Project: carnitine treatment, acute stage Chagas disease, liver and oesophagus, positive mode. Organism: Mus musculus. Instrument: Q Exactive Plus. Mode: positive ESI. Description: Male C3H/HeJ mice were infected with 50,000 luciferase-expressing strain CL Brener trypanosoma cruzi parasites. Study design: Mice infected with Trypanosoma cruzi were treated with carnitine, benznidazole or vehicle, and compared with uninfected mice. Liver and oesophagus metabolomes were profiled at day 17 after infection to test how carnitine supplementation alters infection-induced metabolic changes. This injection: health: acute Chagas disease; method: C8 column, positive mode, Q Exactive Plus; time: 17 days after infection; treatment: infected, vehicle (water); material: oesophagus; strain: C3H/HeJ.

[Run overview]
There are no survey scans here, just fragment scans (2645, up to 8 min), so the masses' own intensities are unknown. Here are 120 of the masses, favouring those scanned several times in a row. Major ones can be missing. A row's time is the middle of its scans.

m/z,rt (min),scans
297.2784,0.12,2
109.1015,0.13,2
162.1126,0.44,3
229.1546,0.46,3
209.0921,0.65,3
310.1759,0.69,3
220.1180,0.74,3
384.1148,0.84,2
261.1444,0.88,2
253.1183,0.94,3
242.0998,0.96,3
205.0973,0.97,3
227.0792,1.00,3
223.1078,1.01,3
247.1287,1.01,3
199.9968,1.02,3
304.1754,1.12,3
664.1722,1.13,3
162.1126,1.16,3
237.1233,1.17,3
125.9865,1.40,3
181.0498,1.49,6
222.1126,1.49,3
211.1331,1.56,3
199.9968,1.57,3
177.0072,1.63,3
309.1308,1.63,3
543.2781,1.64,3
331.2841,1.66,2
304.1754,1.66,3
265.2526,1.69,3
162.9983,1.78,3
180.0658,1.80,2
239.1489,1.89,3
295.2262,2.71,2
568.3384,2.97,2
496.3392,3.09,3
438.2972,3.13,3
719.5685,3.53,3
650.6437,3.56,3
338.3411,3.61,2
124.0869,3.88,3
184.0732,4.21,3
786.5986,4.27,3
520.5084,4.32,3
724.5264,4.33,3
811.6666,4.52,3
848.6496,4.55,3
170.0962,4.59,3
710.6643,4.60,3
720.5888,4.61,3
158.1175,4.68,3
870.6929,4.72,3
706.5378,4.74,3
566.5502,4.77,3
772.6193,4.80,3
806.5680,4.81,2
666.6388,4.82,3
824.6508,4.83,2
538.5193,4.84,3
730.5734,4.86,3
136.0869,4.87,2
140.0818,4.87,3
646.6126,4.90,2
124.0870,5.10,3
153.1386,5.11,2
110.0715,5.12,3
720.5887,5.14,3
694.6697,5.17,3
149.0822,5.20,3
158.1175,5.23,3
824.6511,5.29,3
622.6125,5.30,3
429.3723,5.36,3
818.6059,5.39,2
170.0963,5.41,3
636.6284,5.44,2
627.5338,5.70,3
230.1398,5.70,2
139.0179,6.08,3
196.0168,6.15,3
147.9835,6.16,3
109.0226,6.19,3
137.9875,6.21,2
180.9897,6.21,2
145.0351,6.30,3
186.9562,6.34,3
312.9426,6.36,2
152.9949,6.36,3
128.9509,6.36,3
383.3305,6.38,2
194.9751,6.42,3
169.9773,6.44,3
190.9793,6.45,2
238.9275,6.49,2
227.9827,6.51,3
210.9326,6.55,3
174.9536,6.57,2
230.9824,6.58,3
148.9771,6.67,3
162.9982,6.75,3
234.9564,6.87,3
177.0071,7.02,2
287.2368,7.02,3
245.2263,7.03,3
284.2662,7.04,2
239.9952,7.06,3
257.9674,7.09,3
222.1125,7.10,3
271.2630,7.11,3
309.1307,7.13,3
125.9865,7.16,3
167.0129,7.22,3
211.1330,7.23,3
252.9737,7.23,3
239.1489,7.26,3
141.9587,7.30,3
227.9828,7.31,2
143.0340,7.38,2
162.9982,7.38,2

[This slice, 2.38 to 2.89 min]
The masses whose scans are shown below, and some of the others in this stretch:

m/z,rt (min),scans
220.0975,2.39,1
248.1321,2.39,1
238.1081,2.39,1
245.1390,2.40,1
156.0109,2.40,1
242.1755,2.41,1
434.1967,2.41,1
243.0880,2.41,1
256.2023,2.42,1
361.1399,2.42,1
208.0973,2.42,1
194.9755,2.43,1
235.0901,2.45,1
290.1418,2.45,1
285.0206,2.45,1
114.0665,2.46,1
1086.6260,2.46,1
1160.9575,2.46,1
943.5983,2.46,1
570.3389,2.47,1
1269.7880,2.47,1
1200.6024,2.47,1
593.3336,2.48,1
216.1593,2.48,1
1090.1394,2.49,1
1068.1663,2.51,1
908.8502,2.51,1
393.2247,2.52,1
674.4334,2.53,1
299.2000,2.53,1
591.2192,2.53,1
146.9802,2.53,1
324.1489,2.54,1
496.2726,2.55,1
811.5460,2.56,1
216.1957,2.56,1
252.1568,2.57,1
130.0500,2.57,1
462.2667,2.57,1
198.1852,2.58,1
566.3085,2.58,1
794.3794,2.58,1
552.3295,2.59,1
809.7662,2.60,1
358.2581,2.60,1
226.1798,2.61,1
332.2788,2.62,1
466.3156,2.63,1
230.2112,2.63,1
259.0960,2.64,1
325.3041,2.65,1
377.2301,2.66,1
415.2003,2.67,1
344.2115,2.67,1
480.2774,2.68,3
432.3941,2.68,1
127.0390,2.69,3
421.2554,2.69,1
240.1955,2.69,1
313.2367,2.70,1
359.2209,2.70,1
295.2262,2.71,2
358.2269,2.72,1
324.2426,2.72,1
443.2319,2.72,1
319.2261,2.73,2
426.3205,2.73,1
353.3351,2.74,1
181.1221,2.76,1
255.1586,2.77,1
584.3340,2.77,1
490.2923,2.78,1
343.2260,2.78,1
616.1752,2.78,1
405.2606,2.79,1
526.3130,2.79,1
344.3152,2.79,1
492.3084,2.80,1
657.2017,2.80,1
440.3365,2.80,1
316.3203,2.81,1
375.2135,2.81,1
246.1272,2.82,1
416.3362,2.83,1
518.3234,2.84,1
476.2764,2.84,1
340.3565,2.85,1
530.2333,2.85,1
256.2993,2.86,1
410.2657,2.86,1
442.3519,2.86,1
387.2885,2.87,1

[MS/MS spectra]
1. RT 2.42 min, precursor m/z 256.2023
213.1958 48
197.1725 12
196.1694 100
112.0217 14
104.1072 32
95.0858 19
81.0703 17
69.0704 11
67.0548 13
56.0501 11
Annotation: Ranked ion formulas (unconfirmed): C13H26N3O2+ 0.72. The first would be C13H25N3O2 as [M+H]+. Assuming C13H26N3O2+: assigned ions: 213.1958 C12H25N2O+, 196.1694 C12H22NO+, 104.1072 C5H14NO+, 95.0858 C7H11+, 81.0703 C6H9+, 69.0704 C5H9+, 67.0548 C5H7+, 56.0501 C3H6N+. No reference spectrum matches.

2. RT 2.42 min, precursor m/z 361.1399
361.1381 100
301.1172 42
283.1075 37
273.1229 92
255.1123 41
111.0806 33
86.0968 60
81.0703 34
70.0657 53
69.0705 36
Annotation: Ranked ion formulas (unconfirmed): C18H21N2O6+ 0.56. The first would be C18H20N2O6 as [M+H]+. Assuming C18H21N2O6+: fragments: 283.1075 C16H15N2O3+, 273.1229 C15H17N2O3+, 255.1123 C15H15N2O2+, 111.0806 C7H11O+, 86.0968 C5H12N+, 81.0703 C6H9+, 70.0657 C4H8N+, 69.0705 C5H9+. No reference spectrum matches.

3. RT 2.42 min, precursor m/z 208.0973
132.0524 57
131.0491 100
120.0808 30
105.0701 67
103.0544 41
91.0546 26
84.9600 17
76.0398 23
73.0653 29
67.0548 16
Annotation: Ion C11H14NO3+, likely [M+H]+ of C11H13NO3; structure open. (p = 0.80).
Peaks:
  131.0491: C9H7O+ (C2H7NO2 lost)
  120.0808: C8H10N+ (C3H4O3 lost)
  105.0701: C8H9+
  103.0544: C8H7+
  91.0546: C7H7+
  76.0398: C2H6NO2+
  73.0653: C4H9O+
  67.0548: C5H7+

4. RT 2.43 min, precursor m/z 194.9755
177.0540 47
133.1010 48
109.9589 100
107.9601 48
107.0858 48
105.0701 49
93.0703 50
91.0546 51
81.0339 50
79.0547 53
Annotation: Reads as inorganic or metal-containing ion. This scan alone may not settle the call. (p = 0.78)

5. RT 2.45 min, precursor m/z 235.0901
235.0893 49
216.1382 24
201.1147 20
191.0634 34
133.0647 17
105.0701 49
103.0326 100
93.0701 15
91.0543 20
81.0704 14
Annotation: Low-mass fragments fit 105.0701 C8H9+, 93.0701 C7H9+, 91.0543 C7H7+, 81.0704 C6H9+. Commonly read as 91.0543 (benzyl or tropylium), though other structures fit. Ranked ion formulas (unconfirmed): C12H15N2OS+ 0.45. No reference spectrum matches.

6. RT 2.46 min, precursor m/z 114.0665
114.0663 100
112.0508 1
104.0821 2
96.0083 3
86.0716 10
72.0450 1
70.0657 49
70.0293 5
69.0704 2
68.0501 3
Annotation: Ion C4H8N3O+, likely [M+H]+ of C4H7N3O; structure open.

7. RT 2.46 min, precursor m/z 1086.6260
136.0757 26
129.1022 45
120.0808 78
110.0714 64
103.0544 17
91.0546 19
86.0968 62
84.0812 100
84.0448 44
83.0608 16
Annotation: Low-mass fragments fit 120.0808 C8H10N+, 110.0714 C5H8N3+, 103.0544 C8H7+, 91.0546 C7H7+, 86.0968 C5H12N+, 84.0812 C5H10N+, 84.0448 C4H6NO+, 83.0608 C4H7N2+. Commonly read as 120.0808 (phenylalanine immonium), 110.0714 (histidine immonium), 91.0546 (benzyl or tropylium), though other structures fit. No confident formula. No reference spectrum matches.

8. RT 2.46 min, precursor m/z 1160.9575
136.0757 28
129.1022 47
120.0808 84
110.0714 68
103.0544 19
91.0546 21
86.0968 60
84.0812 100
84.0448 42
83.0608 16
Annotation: Low-mass fragments fit 120.0808 C8H10N+, 110.0714 C5H8N3+, 103.0544 C8H7+, 91.0546 C7H7+, 86.0968 C5H12N+, 84.0812 C5H10N+, 84.0448 C4H6NO+, 83.0608 C4H7N2+. Commonly read as 120.0808 (phenylalanine immonium), 110.0714 (histidine immonium), 91.0546 (benzyl or tropylium), though other structures fit. No confident formula. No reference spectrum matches.

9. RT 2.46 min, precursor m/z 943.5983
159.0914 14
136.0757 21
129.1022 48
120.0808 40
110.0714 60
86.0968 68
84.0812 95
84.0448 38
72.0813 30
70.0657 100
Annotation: Low-mass fragments fit 159.0914 C10H11N2+, 120.0808 C8H10N+, 110.0714 C5H8N3+, 86.0968 C5H12N+, 84.0812 C5H10N+, 84.0448 C4H6NO+, 72.0813 C4H10N+, 70.0657 C4H8N+. Commonly read as 120.0808 (phenylalanine immonium), 110.0714 (histidine immonium), 86.0968 (leucine or isoleucine immonium), though other structures fit. No confident formula. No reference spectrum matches.

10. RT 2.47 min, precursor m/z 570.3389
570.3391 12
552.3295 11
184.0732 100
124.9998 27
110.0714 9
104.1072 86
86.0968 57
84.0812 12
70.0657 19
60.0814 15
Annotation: Tentatively the lipid LPC 18:1;O3 (C26H52NO10P, [M+H]+). (p = 0.91).
Peaks:
  570.3391: precursor
  552.3295: C26H51NO9P+ (H2O lost)
  184.0732: C5H15NO4P+
  124.9998: C2H6O4P+
  104.1072: C5H14NO+
  86.0968: C5H12N+
  84.0812: C5H10N+
  70.0657: C4H8N+
  60.0814: C3H10N+

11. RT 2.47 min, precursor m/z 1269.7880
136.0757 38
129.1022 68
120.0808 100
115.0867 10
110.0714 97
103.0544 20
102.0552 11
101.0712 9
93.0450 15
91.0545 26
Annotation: Low-mass fragments fit 120.0808 C8H10N+, 115.0867 C5H11N2O+, 110.0714 C5H8N3+, 103.0544 C8H7+, 102.0552 C4H8NO2+, 101.0712 C4H9N2O+, 93.0450 C5H5N2+, 91.0545 C7H7+. Commonly read as 120.0808 (phenylalanine immonium), 110.0714 (histidine immonium), 91.0545 (benzyl or tropylium), though other structures fit. No confident formula. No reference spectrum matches.

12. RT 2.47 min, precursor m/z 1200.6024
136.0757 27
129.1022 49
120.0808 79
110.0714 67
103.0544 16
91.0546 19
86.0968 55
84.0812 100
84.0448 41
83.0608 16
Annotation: Low-mass fragments fit 120.0808 C8H10N+, 110.0714 C5H8N3+, 103.0544 C8H7+, 91.0546 C7H7+, 86.0968 C5H12N+, 84.0812 C5H10N+, 84.0448 C4H6NO+, 83.0608 C4H7N2+. Commonly read as 120.0808 (phenylalanine immonium), 110.0714 (histidine immonium), 91.0546 (benzyl or tropylium), though other structures fit. No confident formula. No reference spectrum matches.

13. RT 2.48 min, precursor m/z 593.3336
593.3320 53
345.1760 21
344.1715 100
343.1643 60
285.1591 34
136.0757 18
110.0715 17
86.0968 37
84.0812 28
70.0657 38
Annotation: Ion C33H45N4O6+, likely [M+H]+ of C33H44N4O6; structure open. (p = 0.75).
Peaks:
  593.3320: precursor
  344.1715: C14H24N4O6+•
  343.1643: C19H23N2O4+
  285.1591: C17H21N2O2+
  136.0757: C8H10NO+
  110.0715: C5H8N3+
  86.0968: C5H12N+
  84.0812: C5H10N+
  70.0657: C4H8N+
Candidates for C33H44N4O6 [M+H]+, with the chance of each:
  CCC1=C(C)C(Cc2[nH]c(C=C3N=C(CC4NC(=O)C(C)C4CC)C(C)=C3CCC(=O)O)c(CCC(=O)O)c2C)NC1=O (in silico) (19%)
  other (81%)

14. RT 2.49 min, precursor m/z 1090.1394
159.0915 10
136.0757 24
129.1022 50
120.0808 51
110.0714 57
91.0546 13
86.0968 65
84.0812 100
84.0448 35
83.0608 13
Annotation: Low-mass fragments fit 159.0915 C10H11N2+, 120.0808 C8H10N+, 110.0714 C5H8N3+, 91.0546 C7H7+, 86.0968 C5H12N+, 84.0812 C5H10N+, 84.0448 C4H6NO+, 83.0608 C4H7N2+. Commonly read as 120.0808 (phenylalanine immonium), 110.0714 (histidine immonium), 86.0968 (leucine or isoleucine immonium), though other structures fit. No confident formula. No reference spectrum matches.

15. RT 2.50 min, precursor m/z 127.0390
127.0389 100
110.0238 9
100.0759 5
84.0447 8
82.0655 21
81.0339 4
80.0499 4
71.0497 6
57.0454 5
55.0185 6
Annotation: Ion formula probably C6H7O3+.

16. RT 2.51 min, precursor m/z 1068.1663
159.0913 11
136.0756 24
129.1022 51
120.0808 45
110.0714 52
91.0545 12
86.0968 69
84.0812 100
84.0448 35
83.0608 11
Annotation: Low-mass fragments fit 159.0913 C10H11N2+, 120.0808 C8H10N+, 110.0714 C5H8N3+, 91.0545 C7H7+, 86.0968 C5H12N+, 84.0812 C5H10N+, 84.0448 C4H6NO+, 83.0608 C4H7N2+. Commonly read as 120.0808 (phenylalanine immonium), 110.0714 (histidine immonium), 86.0968 (leucine or isoleucine immonium), though other structures fit. No confident formula. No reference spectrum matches.

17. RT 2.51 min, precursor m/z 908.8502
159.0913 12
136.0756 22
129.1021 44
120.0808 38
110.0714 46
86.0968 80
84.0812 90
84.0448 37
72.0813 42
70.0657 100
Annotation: Low-mass fragments fit 159.0913 C10H11N2+, 120.0808 C8H10N+, 110.0714 C5H8N3+, 86.0968 C5H12N+, 84.0812 C5H10N+, 84.0448 C4H6NO+, 72.0813 C4H10N+, 70.0657 C4H8N+. Commonly read as 120.0808 (phenylalanine immonium), 110.0714 (histidine immonium), 86.0968 (leucine or isoleucine immonium), though other structures fit. No confident formula. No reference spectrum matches.

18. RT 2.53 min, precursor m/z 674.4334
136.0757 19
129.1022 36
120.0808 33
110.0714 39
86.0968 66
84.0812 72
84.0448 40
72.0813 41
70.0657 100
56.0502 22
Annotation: Low-mass fragments fit 120.0808 C8H10N+, 110.0714 C5H8N3+, 86.0968 C5H12N+, 84.0812 C5H10N+, 84.0448 C4H6NO+, 72.0813 C4H10N+, 70.0657 C4H8N+, 56.0502 C3H6N+. Commonly read as 120.0808 (phenylalanine immonium), 110.0714 (histidine immonium), 86.0968 (leucine or isoleucine immonium), though other structures fit. No confident formula. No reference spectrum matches.

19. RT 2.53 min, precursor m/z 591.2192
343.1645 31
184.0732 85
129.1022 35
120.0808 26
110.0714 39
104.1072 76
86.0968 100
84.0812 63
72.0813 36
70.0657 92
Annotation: Low-mass fragments fit 120.0808 C8H10N+, 110.0714 C5H8N3+, 104.1072 C5H14NO+, 86.0968 C5H12N+, 84.0812 C5H10N+, 72.0813 C4H10N+, 70.0657 C4H8N+. Commonly read as 120.0808 (phenylalanine immonium), 110.0714 (histidine immonium), 104.1072 (choline), though other structures fit. No confident formula. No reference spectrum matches.

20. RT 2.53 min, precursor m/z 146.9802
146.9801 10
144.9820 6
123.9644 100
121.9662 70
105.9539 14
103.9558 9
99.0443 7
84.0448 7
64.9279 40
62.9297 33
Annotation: Reads as inorganic or metal-containing ion. (p = 0.80)

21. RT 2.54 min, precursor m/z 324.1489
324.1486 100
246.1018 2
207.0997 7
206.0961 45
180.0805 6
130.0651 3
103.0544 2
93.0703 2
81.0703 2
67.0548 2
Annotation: Ion C22H18N3+, likely [M+H]+ of C22H17N3; structure open. (p = 0.76).
Peaks:
  324.1486: precursor
  206.0961: C15H12N+
  180.0805: C13H10N+
  130.0651: C9H8N+
  103.0544: C8H7+
  81.0703: C6H9+
Candidates for C22H17N3 [M+H]+, with the chance of each:
  C(=Cc1nnc(-c2ccccc2)n1-c1ccccc1)c1ccccc1 (in silico) (17%)
  other (83%)

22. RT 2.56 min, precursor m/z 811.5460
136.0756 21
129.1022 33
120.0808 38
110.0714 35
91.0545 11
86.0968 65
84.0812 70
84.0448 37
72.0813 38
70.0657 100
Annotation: Low-mass fragments fit 120.0808 C8H10N+, 110.0714 C5H8N3+, 91.0545 C7H7+, 86.0968 C5H12N+, 84.0812 C5H10N+, 84.0448 C4H6NO+, 72.0813 C4H10N+, 70.0657 C4H8N+. Commonly read as 120.0808 (phenylalanine immonium), 110.0714 (histidine immonium), 86.0968 (leucine or isoleucine immonium), though other structures fit. No confident formula. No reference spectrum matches.

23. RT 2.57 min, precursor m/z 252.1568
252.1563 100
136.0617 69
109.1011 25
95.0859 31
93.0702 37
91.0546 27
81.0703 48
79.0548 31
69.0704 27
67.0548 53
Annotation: Composition C12H23NNaO3+; not identified further. Another ion of the same compound would help confirm this. (p = 0.97).
Peaks:
  252.1563: precursor
  109.1011: C8H13+
  95.0859: C7H11+
  93.0702: C7H9+
  91.0546: C7H7+
  81.0703: C6H9+
  79.0548: C6H7+
  69.0704: C5H9+
  67.0548: C5H7+

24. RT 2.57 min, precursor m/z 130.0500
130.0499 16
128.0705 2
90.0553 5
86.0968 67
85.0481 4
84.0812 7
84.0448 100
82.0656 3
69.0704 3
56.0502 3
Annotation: [M+H]+ of C5H7NO3; probably Pyroglutamic acid, O=C1CCC(C(=O)O)N1 or a near isomer. (p = 0.77). Likely class: Carboxylic acids and derivatives.
Peaks:
  130.0499: precursor
  84.0448: C4H6NO+ (CH2O2 lost)
Candidates for C5H7NO3 [M+H]+, with the chance of each:
  Pyroglutamic acid, O=C1CCC(C(=O)O)N1 (39%)
  4-hydroxy-2,3-dihydro-1H-pyrrole-2-carboxylic acid, O=C(O)C1CC(O)=CN1 (3%)
  other (58%)

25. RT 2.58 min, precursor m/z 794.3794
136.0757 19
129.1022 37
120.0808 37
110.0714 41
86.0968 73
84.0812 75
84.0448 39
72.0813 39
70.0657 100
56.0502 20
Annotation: Low-mass fragments fit 120.0808 C8H10N+, 110.0714 C5H8N3+, 86.0968 C5H12N+, 84.0812 C5H10N+, 84.0448 C4H6NO+, 72.0813 C4H10N+, 70.0657 C4H8N+, 56.0502 C3H6N+. Commonly read as 120.0808 (phenylalanine immonium), 110.0714 (histidine immonium), 86.0968 (leucine or isoleucine immonium), though other structures fit. No confident formula. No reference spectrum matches.

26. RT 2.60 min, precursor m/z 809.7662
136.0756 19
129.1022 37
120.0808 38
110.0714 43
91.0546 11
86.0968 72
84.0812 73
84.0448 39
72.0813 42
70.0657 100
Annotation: Low-mass fragments fit 120.0808 C8H10N+, 110.0714 C5H8N3+, 91.0546 C7H7+, 86.0968 C5H12N+, 84.0812 C5H10N+, 84.0448 C4H6NO+, 72.0813 C4H10N+, 70.0657 C4H8N+. Commonly read as 120.0808 (phenylalanine immonium), 110.0714 (histidine immonium), 84.0812 (lysine or pipecolate immonium), though other structures fit. No confident formula. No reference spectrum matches.

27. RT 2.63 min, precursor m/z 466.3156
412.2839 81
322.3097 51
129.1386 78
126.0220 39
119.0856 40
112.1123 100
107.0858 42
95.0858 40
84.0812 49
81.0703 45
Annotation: Ion C26H44NO6+, likely [M+H]+ of C26H43NO6; structure open. (p = 0.94). Likely class: Steroids and steroid derivatives.
Peaks:
  412.2839: C26H38NO3+ (3 H2O lost)
  322.3097: C21H40NO+
  119.0856: C9H11+
  112.1123: C7H14N+
  107.0858: C8H11+
  95.0858: C7H11+
  84.0812: C5H10N+
  81.0703: C6H9+
Candidates for C26H43NO6 [M+H]+, with the chance of each:
  CC(CCC(=O)NCC(=O)O)C1CCC2C3(O)CCC4CC(O)CCC4(C)C3CC(O)C12C (9%)
  glycocholic acid, CC(CCC(=O)NCC(=O)O)C1CCC2C3C(O)CC4CC(O)CCC4(C)C3CC(O)C12C (7%)
  other (84%)

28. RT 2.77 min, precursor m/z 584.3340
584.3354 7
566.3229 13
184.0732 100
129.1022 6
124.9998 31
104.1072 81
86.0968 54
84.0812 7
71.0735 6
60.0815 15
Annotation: Tentatively the lipid LPC 22:6;O (C30H50NO8P, [M+H]+). (p = 0.59).
Peaks:
  584.3354: precursor
  566.3229: C30H49NO7P+ (H2O lost)
  184.0732: C5H15NO4P+
  124.9998: C2H6O4P+
  104.1072: C5H14NO+
  86.0968: C5H12N+
  84.0812: C5H10N+
  60.0815: C3H10N+

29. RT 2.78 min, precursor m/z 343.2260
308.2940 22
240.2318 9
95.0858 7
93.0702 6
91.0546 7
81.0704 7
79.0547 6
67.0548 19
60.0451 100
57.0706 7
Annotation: Composition C22H31O3+; not identified further. This scan alone may not settle the call. Some main peaks are unassigned, so the spectrum may be mixed.

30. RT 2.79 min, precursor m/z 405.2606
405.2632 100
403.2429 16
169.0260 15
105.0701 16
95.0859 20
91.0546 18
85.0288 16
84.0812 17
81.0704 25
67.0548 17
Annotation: Low-mass fragments fit 105.0701 C8H9+, 95.0859 C7H11+, 91.0546 C7H7+, 85.0288 C4H5O2+, 84.0812 C5H10N+, 81.0704 C6H9+, 67.0548 C5H7+. Commonly read as 91.0546 (benzyl or tropylium), 84.0812 (lysine or pipecolate immonium), though other structures fit. No confident formula. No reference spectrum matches.

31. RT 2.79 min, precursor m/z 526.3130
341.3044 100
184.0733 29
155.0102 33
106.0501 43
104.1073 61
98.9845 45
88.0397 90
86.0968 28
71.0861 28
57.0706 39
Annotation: Tentatively the lipid LPS 18:0 (C24H48NO9P, [M+H]+). (p = 0.90).
Peaks:
  341.3044: C21H41O3+
  184.0733: C5H15NO4P+
  155.0102: C3H8O5P+
  106.0501: C3H8NO3+
  104.1073: C5H14NO+
  98.9845: H4O4P+
  88.0397: C3H6NO2+
  86.0968: C5H12N+
  71.0861: C5H11+
  57.0706: C4H9+

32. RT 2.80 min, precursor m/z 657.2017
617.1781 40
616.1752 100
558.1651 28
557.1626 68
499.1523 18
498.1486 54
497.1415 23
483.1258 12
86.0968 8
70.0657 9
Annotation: Low-mass fragments fit 86.0968 C5H12N+, 70.0657 C4H8N+. No confident formula. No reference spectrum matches.

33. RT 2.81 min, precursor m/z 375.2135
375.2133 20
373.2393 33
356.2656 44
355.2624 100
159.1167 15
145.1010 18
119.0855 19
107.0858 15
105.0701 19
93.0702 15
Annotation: Ion formula probably C20H32NaO5+. (p = 0.71).
Peaks:
  375.2133: precursor
  159.1167: C12H15+
  145.1010: C11H13+
  119.0855: C9H11+
  107.0858: C8H11+
  105.0701: C8H9+
  93.0702: C7H9+

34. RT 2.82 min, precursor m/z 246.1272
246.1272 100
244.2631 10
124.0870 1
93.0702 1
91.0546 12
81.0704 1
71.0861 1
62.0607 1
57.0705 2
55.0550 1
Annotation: Ion formula probably C18H16N+. (p = 0.70).
Peaks:
  246.1272: precursor
  93.0702: C7H9+
  91.0546: C7H7+
  81.0704: C6H9+
  57.0705: C4H9+
  55.0550: C4H7+

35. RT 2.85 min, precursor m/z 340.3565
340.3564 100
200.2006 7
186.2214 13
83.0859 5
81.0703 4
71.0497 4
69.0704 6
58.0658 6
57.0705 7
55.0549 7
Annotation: Ion formula probably C22H46NO+. (p = 0.52).
Peaks:
  340.3564: precursor
  200.2006: C12H26NO+
  186.2214: C12H28N+
  83.0859: C6H11+
  81.0703: C6H9+
  71.0497: C4H7O+
  69.0704: C5H9+
  58.0658: C3H8N+
  57.0705: C4H9+
  55.0549: C4H7+
Candidates for C22H45NO [M+H]+, with the chance of each:
  Docosanamide, CCCCCCCCCCCCCCCCCCCCCC(N)=O (15%)
  other (85%)

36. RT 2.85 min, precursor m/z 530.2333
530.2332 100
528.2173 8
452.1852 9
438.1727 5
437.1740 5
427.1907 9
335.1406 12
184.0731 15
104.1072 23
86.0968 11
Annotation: Low-mass fragments fit 104.1072 C5H14NO+, 86.0968 C5H12N+. Commonly read as 104.1072 (choline), though other structures fit. No confident formula. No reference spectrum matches.

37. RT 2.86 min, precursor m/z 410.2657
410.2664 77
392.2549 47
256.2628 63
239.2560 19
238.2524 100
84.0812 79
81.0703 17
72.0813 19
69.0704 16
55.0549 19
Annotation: Likely the lipid LPE O-14:1 (C19H40NO6P, [M+H]+). (p = 0.87).
Peaks:
  410.2664: precursor
  392.2549: C19H39NO5P+ (H2O lost)
  256.2628: C16H34NO+
  238.2524: C16H32N+
  84.0812: C5H10N+
  81.0703: C6H9+
  72.0813: C4H10N+
  69.0704: C5H9+
  55.0549: C4H7+

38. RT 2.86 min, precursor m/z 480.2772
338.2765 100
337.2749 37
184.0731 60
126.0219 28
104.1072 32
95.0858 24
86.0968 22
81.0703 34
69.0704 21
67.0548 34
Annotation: Low-mass fragments fit 104.1072 C5H14NO+, 95.0858 C7H11+, 86.0968 C5H12N+, 81.0703 C6H9+, 69.0704 C5H9+, 67.0548 C5H7+. Commonly read as 104.1072 (choline), though other structures fit. No confident formula. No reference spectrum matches.

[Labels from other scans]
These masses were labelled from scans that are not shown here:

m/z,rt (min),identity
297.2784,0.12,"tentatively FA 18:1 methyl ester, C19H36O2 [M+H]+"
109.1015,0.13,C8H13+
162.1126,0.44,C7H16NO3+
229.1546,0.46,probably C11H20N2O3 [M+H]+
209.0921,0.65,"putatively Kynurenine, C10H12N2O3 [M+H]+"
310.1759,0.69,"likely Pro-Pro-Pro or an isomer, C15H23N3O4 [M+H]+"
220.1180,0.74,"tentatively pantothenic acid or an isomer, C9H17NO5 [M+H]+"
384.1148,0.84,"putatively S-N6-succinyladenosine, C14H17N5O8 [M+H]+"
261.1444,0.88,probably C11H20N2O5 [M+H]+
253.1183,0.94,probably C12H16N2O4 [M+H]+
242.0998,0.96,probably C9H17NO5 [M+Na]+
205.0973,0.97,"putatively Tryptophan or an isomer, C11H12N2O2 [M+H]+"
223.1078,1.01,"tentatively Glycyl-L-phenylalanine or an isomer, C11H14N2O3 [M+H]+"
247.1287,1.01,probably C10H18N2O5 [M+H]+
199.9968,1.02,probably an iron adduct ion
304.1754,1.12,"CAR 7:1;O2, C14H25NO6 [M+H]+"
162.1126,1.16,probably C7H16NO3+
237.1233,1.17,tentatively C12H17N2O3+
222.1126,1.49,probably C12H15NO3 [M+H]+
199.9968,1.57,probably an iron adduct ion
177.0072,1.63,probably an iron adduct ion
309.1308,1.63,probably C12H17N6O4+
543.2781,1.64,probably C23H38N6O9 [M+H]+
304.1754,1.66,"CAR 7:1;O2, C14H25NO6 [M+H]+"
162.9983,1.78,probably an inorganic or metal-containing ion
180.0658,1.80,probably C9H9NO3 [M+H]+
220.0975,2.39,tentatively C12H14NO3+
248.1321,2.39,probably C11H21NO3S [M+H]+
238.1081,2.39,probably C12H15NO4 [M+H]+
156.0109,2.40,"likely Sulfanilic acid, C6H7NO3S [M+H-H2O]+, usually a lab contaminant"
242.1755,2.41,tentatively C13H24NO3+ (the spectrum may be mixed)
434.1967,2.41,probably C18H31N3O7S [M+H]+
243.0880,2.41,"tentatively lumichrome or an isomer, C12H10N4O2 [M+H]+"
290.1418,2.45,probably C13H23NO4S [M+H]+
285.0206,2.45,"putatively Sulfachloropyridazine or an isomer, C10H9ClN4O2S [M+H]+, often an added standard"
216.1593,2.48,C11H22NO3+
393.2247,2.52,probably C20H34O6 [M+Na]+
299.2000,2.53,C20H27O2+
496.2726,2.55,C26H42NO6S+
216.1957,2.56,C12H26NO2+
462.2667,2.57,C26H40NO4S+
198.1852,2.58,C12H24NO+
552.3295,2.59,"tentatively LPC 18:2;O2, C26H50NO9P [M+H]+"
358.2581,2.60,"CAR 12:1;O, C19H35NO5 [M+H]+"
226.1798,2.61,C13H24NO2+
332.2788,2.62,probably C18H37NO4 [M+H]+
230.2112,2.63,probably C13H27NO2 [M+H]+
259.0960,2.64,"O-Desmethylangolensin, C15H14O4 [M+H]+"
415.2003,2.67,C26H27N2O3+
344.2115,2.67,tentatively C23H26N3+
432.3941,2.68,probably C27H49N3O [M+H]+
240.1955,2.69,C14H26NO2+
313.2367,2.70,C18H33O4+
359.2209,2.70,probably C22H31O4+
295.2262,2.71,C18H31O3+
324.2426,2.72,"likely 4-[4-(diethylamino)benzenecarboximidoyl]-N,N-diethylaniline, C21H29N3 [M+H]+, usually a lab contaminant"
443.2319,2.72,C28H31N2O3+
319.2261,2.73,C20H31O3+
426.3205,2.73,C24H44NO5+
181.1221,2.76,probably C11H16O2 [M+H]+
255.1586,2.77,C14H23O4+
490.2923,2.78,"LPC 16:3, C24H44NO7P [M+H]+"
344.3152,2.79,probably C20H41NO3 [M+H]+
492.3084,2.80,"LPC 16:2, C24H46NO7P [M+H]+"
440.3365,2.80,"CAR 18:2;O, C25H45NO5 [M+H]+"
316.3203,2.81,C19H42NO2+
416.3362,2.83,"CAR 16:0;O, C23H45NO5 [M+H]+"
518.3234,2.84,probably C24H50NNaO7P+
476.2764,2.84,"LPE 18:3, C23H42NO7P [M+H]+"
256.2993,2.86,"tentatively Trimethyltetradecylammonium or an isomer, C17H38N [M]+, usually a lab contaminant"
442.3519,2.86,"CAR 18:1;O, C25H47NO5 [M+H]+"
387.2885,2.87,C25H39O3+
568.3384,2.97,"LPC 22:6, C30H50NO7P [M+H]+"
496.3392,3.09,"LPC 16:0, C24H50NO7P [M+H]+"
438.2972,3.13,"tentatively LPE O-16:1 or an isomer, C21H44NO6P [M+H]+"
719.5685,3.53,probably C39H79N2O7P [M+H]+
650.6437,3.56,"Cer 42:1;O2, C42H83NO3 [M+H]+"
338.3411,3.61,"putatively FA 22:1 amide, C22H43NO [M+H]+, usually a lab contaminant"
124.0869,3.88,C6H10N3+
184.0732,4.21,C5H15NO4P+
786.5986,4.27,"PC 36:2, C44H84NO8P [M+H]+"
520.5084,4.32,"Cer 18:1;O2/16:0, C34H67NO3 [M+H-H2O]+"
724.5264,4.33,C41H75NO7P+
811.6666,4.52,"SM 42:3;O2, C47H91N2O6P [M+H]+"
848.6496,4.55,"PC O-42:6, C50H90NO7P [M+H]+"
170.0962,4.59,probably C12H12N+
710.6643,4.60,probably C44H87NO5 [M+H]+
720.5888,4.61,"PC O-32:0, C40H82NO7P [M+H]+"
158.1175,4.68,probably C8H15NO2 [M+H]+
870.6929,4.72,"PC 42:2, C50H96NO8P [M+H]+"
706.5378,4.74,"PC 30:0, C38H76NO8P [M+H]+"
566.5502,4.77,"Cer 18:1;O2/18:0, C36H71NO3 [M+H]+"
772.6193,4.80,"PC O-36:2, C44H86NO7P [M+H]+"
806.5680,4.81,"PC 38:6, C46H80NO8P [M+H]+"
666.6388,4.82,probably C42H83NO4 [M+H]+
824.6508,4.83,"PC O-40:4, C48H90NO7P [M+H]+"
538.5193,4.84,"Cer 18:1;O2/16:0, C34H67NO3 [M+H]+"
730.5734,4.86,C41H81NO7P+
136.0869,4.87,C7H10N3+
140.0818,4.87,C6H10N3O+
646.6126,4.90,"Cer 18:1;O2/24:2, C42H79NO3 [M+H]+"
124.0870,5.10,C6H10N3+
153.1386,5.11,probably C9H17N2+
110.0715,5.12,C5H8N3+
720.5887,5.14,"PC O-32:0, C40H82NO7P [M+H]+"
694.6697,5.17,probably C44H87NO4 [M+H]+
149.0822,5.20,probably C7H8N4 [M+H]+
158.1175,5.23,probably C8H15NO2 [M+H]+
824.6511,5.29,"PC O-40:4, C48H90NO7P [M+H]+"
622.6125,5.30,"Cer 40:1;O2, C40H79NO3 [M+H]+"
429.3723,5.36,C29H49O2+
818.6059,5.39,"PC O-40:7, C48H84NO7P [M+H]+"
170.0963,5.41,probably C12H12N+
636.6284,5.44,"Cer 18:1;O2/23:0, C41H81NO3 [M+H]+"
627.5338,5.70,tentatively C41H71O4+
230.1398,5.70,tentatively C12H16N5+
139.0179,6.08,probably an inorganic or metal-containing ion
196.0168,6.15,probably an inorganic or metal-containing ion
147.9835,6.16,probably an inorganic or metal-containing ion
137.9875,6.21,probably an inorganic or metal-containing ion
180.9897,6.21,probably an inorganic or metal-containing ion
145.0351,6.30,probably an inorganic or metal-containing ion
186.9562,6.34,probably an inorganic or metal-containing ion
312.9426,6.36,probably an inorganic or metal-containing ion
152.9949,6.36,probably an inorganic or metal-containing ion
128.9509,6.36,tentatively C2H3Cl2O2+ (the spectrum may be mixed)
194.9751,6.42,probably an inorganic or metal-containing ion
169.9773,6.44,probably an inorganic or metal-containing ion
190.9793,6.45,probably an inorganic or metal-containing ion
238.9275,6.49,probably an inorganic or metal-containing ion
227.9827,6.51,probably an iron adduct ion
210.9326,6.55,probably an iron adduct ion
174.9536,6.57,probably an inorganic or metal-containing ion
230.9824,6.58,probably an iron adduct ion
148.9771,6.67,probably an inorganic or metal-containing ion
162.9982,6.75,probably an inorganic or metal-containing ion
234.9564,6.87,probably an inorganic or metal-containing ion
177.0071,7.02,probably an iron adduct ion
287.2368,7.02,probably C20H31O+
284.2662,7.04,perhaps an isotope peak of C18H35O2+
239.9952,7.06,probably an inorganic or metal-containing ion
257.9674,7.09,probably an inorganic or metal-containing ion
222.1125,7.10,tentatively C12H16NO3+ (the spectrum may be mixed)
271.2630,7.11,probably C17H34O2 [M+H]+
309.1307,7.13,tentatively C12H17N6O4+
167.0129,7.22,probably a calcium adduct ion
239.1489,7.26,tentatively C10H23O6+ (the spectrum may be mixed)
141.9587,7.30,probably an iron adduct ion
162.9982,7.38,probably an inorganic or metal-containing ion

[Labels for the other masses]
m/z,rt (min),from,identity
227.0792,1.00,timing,probably [M+Na]+ of the molecule that gives 205.0973 (putatively Tryptophan or an isomer)
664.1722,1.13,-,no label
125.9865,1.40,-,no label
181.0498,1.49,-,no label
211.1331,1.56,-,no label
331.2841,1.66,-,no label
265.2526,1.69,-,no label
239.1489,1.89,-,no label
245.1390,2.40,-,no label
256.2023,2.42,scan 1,no label
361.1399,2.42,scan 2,no label
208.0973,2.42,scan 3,probably C11H13NO3 [M+H]+
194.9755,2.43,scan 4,probably an inorganic or metal-containing ion
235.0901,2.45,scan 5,no label
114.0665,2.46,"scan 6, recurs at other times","probably C4H7N3O [M+H]+ (perhaps background, or a peak's tail)"
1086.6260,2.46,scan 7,no label
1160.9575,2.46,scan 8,no label
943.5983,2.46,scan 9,no label
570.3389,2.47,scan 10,"tentatively LPC 18:1;O3, C26H52NO10P [M+H]+"
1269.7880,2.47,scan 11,no label
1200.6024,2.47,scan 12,no label
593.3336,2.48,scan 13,probably C33H44N4O6 [M+H]+
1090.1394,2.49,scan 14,no label
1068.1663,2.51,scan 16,no label
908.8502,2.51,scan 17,no label
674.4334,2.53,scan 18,no label
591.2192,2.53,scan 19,no label
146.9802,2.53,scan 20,probably an inorganic or metal-containing ion
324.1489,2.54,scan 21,probably C22H17N3 [M+H]+
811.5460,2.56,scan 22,no label
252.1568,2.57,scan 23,probably C12H23NNaO3+
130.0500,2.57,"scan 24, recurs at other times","likely Pyroglutamic acid or an isomer, C5H7NO3 [M+H]+ (perhaps background, or a peak's tail)"
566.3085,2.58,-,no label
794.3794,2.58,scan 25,no label
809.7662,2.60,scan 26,no label
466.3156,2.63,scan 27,probably C26H43NO6 [M+H]+
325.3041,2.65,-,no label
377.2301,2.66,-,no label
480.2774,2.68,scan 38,no label
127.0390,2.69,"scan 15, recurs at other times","tentatively C6H7O3+ (perhaps background, or a peak's tail)"
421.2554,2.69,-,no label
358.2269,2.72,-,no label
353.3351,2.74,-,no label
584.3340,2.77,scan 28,"tentatively LPC 22:6;O, C30H50NO8P [M+H]+"
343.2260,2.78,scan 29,probably C22H31O3+ (the spectrum may be mixed)
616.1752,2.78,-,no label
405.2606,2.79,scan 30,no label
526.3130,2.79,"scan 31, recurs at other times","tentatively LPS 18:0, C24H48NO9P [M+H]+ (perhaps background, or a peak's tail)"
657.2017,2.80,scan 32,no label
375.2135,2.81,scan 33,tentatively C20H32NaO5+
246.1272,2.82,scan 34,tentatively C18H16N+
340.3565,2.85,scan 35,tentatively C22H46NO+
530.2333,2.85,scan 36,no label
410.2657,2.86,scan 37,"likely LPE O-14:1, C19H40NO6P [M+H]+"
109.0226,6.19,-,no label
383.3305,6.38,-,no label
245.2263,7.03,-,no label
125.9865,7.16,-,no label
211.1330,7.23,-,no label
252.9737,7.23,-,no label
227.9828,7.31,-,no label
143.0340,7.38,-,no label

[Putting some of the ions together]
- At 0.97 min, 2 masses probably come from one molecule, putatively Tryptophan or an isomer (C11H12N2O2): 205.0973 [M+H]+ and 227.0792 [M+Na]+.